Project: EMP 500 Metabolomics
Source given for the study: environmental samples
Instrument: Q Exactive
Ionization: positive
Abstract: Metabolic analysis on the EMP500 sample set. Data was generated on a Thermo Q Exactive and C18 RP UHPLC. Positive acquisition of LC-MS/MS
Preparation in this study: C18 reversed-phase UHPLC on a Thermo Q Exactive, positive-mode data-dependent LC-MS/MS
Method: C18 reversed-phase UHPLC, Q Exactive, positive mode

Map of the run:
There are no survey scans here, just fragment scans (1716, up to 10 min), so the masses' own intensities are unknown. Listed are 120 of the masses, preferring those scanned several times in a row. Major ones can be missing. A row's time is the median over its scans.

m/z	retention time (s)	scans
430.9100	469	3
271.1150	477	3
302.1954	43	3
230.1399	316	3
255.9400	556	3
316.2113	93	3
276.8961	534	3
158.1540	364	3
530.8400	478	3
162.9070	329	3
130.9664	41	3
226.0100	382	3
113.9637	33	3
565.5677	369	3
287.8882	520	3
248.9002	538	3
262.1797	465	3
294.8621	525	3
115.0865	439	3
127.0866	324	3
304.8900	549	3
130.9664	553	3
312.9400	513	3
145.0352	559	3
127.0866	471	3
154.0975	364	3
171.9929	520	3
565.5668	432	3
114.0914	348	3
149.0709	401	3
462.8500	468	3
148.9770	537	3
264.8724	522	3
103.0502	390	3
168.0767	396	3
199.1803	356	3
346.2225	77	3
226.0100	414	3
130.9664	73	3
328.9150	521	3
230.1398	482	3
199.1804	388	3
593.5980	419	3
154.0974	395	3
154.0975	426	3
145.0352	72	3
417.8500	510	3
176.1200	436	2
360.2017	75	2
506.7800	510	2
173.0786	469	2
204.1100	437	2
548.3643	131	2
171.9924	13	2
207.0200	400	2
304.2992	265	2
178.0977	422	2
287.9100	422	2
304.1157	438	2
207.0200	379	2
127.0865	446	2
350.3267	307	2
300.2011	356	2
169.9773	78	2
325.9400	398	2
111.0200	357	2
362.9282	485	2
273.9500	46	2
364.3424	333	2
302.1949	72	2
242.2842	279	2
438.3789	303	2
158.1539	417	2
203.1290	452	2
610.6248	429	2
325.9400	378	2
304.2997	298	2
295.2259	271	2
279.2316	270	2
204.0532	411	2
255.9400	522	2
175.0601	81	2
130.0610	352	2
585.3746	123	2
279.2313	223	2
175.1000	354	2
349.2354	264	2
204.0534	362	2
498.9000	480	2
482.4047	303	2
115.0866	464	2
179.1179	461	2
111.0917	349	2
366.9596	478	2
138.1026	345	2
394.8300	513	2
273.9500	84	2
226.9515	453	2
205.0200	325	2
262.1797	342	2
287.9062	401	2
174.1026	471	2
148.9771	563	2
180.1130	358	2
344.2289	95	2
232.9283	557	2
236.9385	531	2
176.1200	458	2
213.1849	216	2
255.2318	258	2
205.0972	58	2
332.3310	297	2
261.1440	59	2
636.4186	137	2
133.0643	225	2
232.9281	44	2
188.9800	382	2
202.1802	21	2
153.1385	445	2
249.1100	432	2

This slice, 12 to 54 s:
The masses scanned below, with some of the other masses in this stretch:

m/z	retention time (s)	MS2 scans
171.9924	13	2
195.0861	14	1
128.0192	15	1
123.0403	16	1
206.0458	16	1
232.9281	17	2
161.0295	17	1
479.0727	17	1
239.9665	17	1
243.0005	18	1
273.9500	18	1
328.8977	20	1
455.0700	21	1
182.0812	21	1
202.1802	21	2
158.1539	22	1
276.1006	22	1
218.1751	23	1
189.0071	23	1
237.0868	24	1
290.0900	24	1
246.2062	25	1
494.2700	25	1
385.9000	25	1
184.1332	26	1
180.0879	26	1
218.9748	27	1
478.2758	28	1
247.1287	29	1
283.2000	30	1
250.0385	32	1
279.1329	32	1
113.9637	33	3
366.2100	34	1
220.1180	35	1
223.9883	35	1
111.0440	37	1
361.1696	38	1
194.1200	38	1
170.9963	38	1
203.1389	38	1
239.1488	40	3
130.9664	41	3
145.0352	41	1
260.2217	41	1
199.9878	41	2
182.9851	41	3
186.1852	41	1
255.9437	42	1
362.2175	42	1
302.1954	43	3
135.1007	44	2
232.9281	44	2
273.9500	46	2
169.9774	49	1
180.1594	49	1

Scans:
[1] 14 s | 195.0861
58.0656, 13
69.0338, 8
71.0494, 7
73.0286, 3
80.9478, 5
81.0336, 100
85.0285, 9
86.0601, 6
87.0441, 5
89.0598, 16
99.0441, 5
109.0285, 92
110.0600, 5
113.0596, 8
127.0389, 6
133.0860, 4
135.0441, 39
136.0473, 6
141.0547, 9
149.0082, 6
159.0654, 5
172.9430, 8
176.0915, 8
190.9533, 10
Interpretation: [M+H]+ of C7H14O6; a weak lead is Quebrachitol, COC1C(O)C(O)C(O)C(O)C1O or something close to it. Confidence 0.55. Class: Organooxygen compounds.

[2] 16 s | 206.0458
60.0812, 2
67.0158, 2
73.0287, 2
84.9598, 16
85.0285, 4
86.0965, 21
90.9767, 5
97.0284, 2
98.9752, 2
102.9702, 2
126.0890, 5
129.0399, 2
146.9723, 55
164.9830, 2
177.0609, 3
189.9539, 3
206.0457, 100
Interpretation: Ion C5H13NNaO4S+, likely [M+Na]+ of C5H13NO4S; structure open. Confidence 0.94. Class: Organic sulfuric acids and derivatives.
Structure candidates for C5H13NO4S [M+Na]+, most likely first: choline sulfate, C[N+](C)(C)CCOS(=O)(=O)[O-]: 47% | something else: 53%

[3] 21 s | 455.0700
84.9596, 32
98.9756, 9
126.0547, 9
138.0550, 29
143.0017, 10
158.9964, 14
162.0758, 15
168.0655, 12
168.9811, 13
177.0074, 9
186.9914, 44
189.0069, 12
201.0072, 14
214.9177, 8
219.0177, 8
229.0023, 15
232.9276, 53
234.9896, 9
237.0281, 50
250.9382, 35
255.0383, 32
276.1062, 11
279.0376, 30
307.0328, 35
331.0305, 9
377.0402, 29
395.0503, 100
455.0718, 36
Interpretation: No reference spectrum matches. No formula scored well. Precursor loses C2H4O2 to 395.0503, C6H8O6 to 279.0376.

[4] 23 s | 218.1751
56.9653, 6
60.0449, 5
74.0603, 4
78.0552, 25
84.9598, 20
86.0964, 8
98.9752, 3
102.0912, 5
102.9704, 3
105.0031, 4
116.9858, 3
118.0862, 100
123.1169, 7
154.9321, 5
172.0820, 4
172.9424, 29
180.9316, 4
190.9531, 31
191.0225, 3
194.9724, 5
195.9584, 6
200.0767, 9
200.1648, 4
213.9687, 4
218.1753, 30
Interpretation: Ion C11H24NO3+, likely [M+H]+ of C11H23NO3; structure open. Confidence 0.91.

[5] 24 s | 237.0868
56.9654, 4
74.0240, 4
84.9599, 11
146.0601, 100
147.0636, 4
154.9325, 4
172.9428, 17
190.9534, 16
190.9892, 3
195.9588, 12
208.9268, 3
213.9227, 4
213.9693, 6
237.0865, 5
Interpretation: Best ion formula, uncertain: C11H13N2O4+. Confidence 0.65.
Structure candidates for C11H12N2O4 [M+H]+, most likely first: 2-amino-3-[(3S)-3-hydroperoxyindol-3-yl]propanoic acid, NC(CC1(OO)C=Nc2ccccc21)C(=O)O: 13% | Formylkynurenine, NC(CC(=O)c1ccccc1NC=O)C(=O)O: 9% | 3-(3-hydroxy-2-oxo-2,3-dihydro-1H-indol-3-yl)-alanine, NC(CC1(O)C(=O)Nc2ccccc21)C(=O)O: 4% | something else: 74%

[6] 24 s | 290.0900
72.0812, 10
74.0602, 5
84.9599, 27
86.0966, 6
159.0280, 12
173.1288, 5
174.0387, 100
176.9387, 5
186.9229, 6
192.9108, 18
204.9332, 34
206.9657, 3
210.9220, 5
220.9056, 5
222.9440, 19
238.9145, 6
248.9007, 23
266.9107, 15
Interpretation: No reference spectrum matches. No formula scored well. By mass alone: 86.0966 C5H12N+, 72.0812 C4H10N+.

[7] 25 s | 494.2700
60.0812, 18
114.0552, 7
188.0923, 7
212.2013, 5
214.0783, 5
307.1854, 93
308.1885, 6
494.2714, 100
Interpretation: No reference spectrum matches. Tentative formulas, best first: C23H45NO6PS+ 0.08. By mass alone: 114.0552 C5H8NO2+, 60.0812 C3H10N+.

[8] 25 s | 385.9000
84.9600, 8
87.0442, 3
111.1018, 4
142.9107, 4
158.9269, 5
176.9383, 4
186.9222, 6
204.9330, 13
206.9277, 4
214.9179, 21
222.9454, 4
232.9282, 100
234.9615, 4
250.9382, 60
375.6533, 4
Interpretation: Reads as inorganic or metal-containing ion. Confidence 0.80.

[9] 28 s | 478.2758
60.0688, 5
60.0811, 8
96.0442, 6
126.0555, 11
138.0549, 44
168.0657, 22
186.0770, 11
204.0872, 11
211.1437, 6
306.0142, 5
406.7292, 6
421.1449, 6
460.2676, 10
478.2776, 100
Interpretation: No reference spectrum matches. No formula scored well. Precursor loses H2O to 460.2676. By mass alone: 126.0555 C6H8NO2+, 60.0811 C3H10N+.

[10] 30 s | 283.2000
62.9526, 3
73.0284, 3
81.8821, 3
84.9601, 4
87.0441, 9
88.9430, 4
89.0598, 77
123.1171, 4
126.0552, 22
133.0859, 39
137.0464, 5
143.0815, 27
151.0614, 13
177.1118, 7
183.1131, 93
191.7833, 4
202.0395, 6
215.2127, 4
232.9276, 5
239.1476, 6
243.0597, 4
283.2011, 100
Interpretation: Ion C15H27N2O3+, likely [M+H]+ of C15H26N2O3; structure open. Confidence 0.91.
Structure candidates for C15H26N2O3 [M+H]+, most likely first: CC1(C)CC(O)CC(C)(C)N1CCN1C(=O)CCC1=O (in silico): 14% | something else: 86%

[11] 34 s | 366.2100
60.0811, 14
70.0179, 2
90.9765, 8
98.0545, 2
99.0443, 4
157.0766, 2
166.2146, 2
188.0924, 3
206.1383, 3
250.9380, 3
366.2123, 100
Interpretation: Composition C14H33NNaO8+; not identified further. This ion alone may not settle the call. Confidence 0.97.

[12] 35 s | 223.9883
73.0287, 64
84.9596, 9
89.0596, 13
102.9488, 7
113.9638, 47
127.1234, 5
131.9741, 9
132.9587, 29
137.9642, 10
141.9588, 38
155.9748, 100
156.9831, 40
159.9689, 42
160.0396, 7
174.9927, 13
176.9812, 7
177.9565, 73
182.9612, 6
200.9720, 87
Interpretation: Reads as inorganic or metal-containing ion. Confidence 0.80.

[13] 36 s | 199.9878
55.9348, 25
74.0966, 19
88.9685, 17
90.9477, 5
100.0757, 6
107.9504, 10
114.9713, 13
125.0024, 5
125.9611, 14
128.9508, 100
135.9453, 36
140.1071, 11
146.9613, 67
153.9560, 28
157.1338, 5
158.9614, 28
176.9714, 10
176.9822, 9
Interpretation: Reads as inorganic or metal-containing ion. Confidence 0.80.

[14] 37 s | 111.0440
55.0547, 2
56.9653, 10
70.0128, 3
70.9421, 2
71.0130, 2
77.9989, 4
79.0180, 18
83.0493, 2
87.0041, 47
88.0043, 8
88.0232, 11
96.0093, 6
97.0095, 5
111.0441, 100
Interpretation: Composition C6H7O2+; not identified further. This scan alone may not settle the call.

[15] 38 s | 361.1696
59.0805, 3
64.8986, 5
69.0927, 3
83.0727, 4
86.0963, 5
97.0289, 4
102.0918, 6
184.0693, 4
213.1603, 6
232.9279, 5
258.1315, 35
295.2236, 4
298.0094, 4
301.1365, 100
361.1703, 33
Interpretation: Best ion formula, uncertain: C14H25N4O7+. This scan alone may not settle the call.

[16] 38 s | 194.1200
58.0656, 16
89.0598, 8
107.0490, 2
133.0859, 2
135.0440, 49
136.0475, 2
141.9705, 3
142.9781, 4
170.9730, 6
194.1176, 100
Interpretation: Ion C11H16NO2+, likely [M+H]+ of C11H15NO2; structure open. Confidence 0.84.
Structure candidates for C11H15NO2 [M+H]+, most likely first: Butyl 4-aminobenzoate, CCCCOC(=O)c1ccc(N)cc1: 20% | pentyl pyridine-4-carboxylate, CCCCCOC(=O)c1ccncc1: 4% | something else: 76%

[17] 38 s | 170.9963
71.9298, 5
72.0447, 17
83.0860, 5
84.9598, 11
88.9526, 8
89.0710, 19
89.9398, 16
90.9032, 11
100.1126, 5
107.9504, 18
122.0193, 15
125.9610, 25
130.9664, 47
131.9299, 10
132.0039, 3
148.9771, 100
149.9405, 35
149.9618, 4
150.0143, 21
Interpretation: Reads as inorganic or metal-containing ion. Confidence 0.80.

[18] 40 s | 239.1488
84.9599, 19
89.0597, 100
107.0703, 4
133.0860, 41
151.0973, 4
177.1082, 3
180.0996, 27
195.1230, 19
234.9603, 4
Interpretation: [M+H]+ of C10H22O6; probably pentaethylene glycol, OCCOCCOCCOCCOCCO or a near isomer. Confidence 0.81. Class: Organooxygen compounds.
Structure candidates for C10H22O6 [M+H]+, most likely first: pentaethylene glycol, OCCOCCOCCOCCOCCO: 43% | something else: 57%

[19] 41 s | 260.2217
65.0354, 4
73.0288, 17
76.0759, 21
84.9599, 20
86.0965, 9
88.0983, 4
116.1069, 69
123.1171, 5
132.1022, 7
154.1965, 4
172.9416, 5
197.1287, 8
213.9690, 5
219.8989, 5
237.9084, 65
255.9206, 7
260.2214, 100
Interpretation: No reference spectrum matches. No formula scored well. By mass alone: 86.0965 C5H12N+, 76.0759 C3H10NO+, 73.0288 C3H5O2+.

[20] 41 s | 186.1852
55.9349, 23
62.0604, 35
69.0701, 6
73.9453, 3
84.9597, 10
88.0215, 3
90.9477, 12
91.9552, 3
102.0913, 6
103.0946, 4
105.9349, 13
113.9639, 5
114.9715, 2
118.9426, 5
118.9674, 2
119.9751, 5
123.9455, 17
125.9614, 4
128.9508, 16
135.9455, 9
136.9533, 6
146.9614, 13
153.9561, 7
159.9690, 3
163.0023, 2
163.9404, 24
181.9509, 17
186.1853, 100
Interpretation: Composition C11H24NO+; not identified further. This scan alone may not settle the call. Much of the strong signal is not assigned to this ion.

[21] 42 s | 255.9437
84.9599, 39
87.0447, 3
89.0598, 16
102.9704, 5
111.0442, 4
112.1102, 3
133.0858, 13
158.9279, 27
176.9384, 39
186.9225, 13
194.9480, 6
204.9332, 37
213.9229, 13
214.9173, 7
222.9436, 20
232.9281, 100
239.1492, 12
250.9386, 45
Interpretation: Reads as inorganic or metal-containing ion. Confidence 0.80.

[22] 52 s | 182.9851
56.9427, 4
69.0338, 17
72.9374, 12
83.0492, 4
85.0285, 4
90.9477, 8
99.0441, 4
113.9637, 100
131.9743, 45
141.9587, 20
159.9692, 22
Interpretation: Reads as inorganic or metal-containing ion. Confidence 0.80.

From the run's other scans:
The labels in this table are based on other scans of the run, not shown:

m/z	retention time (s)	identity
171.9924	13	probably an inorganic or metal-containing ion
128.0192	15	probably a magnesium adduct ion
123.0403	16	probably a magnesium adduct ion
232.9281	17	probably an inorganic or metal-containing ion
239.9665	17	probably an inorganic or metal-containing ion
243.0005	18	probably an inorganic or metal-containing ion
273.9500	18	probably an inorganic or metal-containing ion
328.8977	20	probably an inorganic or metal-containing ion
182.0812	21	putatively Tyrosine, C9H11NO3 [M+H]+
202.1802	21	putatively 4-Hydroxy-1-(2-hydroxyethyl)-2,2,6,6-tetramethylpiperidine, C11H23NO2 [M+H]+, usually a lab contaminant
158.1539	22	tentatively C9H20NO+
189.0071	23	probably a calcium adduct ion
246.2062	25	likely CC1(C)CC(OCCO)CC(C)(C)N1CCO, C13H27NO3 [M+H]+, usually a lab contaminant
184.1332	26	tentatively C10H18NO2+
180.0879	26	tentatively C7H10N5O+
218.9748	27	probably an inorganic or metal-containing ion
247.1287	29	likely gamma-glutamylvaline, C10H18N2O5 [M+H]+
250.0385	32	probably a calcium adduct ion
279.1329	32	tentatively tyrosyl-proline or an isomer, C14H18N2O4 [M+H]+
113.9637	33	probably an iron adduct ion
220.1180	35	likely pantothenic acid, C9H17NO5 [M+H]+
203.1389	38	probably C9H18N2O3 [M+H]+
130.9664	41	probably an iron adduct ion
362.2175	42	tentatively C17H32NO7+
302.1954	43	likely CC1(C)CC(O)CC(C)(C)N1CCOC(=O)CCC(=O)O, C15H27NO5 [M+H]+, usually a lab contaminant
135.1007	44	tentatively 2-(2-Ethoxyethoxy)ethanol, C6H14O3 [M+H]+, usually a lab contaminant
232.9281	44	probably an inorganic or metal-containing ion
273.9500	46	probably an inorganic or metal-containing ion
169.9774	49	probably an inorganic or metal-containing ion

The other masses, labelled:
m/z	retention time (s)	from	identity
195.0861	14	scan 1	tentatively Quebrachitol or an isomer, C7H14O6 [M+H]+
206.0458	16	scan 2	probably C5H13NO4S [M+Na]+
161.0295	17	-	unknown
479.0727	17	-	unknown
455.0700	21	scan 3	unknown
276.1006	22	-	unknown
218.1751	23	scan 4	probably C11H23NO3 [M+H]+
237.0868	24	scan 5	tentatively C11H13N2O4+
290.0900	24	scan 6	unknown
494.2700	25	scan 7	unknown
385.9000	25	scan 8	probably an inorganic or metal-containing ion
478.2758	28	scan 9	unknown
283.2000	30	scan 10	probably C15H26N2O3 [M+H]+
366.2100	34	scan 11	probably C14H33NNaO8+
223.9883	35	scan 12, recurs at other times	probably an inorganic or metal-containing ion (perhaps background, or a peak's tail)
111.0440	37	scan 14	probably C6H7O2+
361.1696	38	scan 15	tentatively C14H25N4O7+
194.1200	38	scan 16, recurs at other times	probably C11H15NO2 [M+H]+ (perhaps background, or a peak's tail)
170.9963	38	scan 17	probably an inorganic or metal-containing ion
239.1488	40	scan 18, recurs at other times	likely pentaethylene glycol or an isomer, C10H22O6 [M+H]+, usually a lab contaminant (perhaps background, or a peak's tail)
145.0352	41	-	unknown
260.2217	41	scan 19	unknown
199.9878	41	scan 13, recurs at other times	probably an inorganic or metal-containing ion (perhaps background, or a peak's tail)
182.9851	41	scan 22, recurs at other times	probably an inorganic or metal-containing ion (perhaps background, or a peak's tail)
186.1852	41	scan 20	probably C11H24NO+ (the spectrum may be mixed)
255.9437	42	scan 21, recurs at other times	probably an inorganic or metal-containing ion (perhaps background, or a peak's tail)
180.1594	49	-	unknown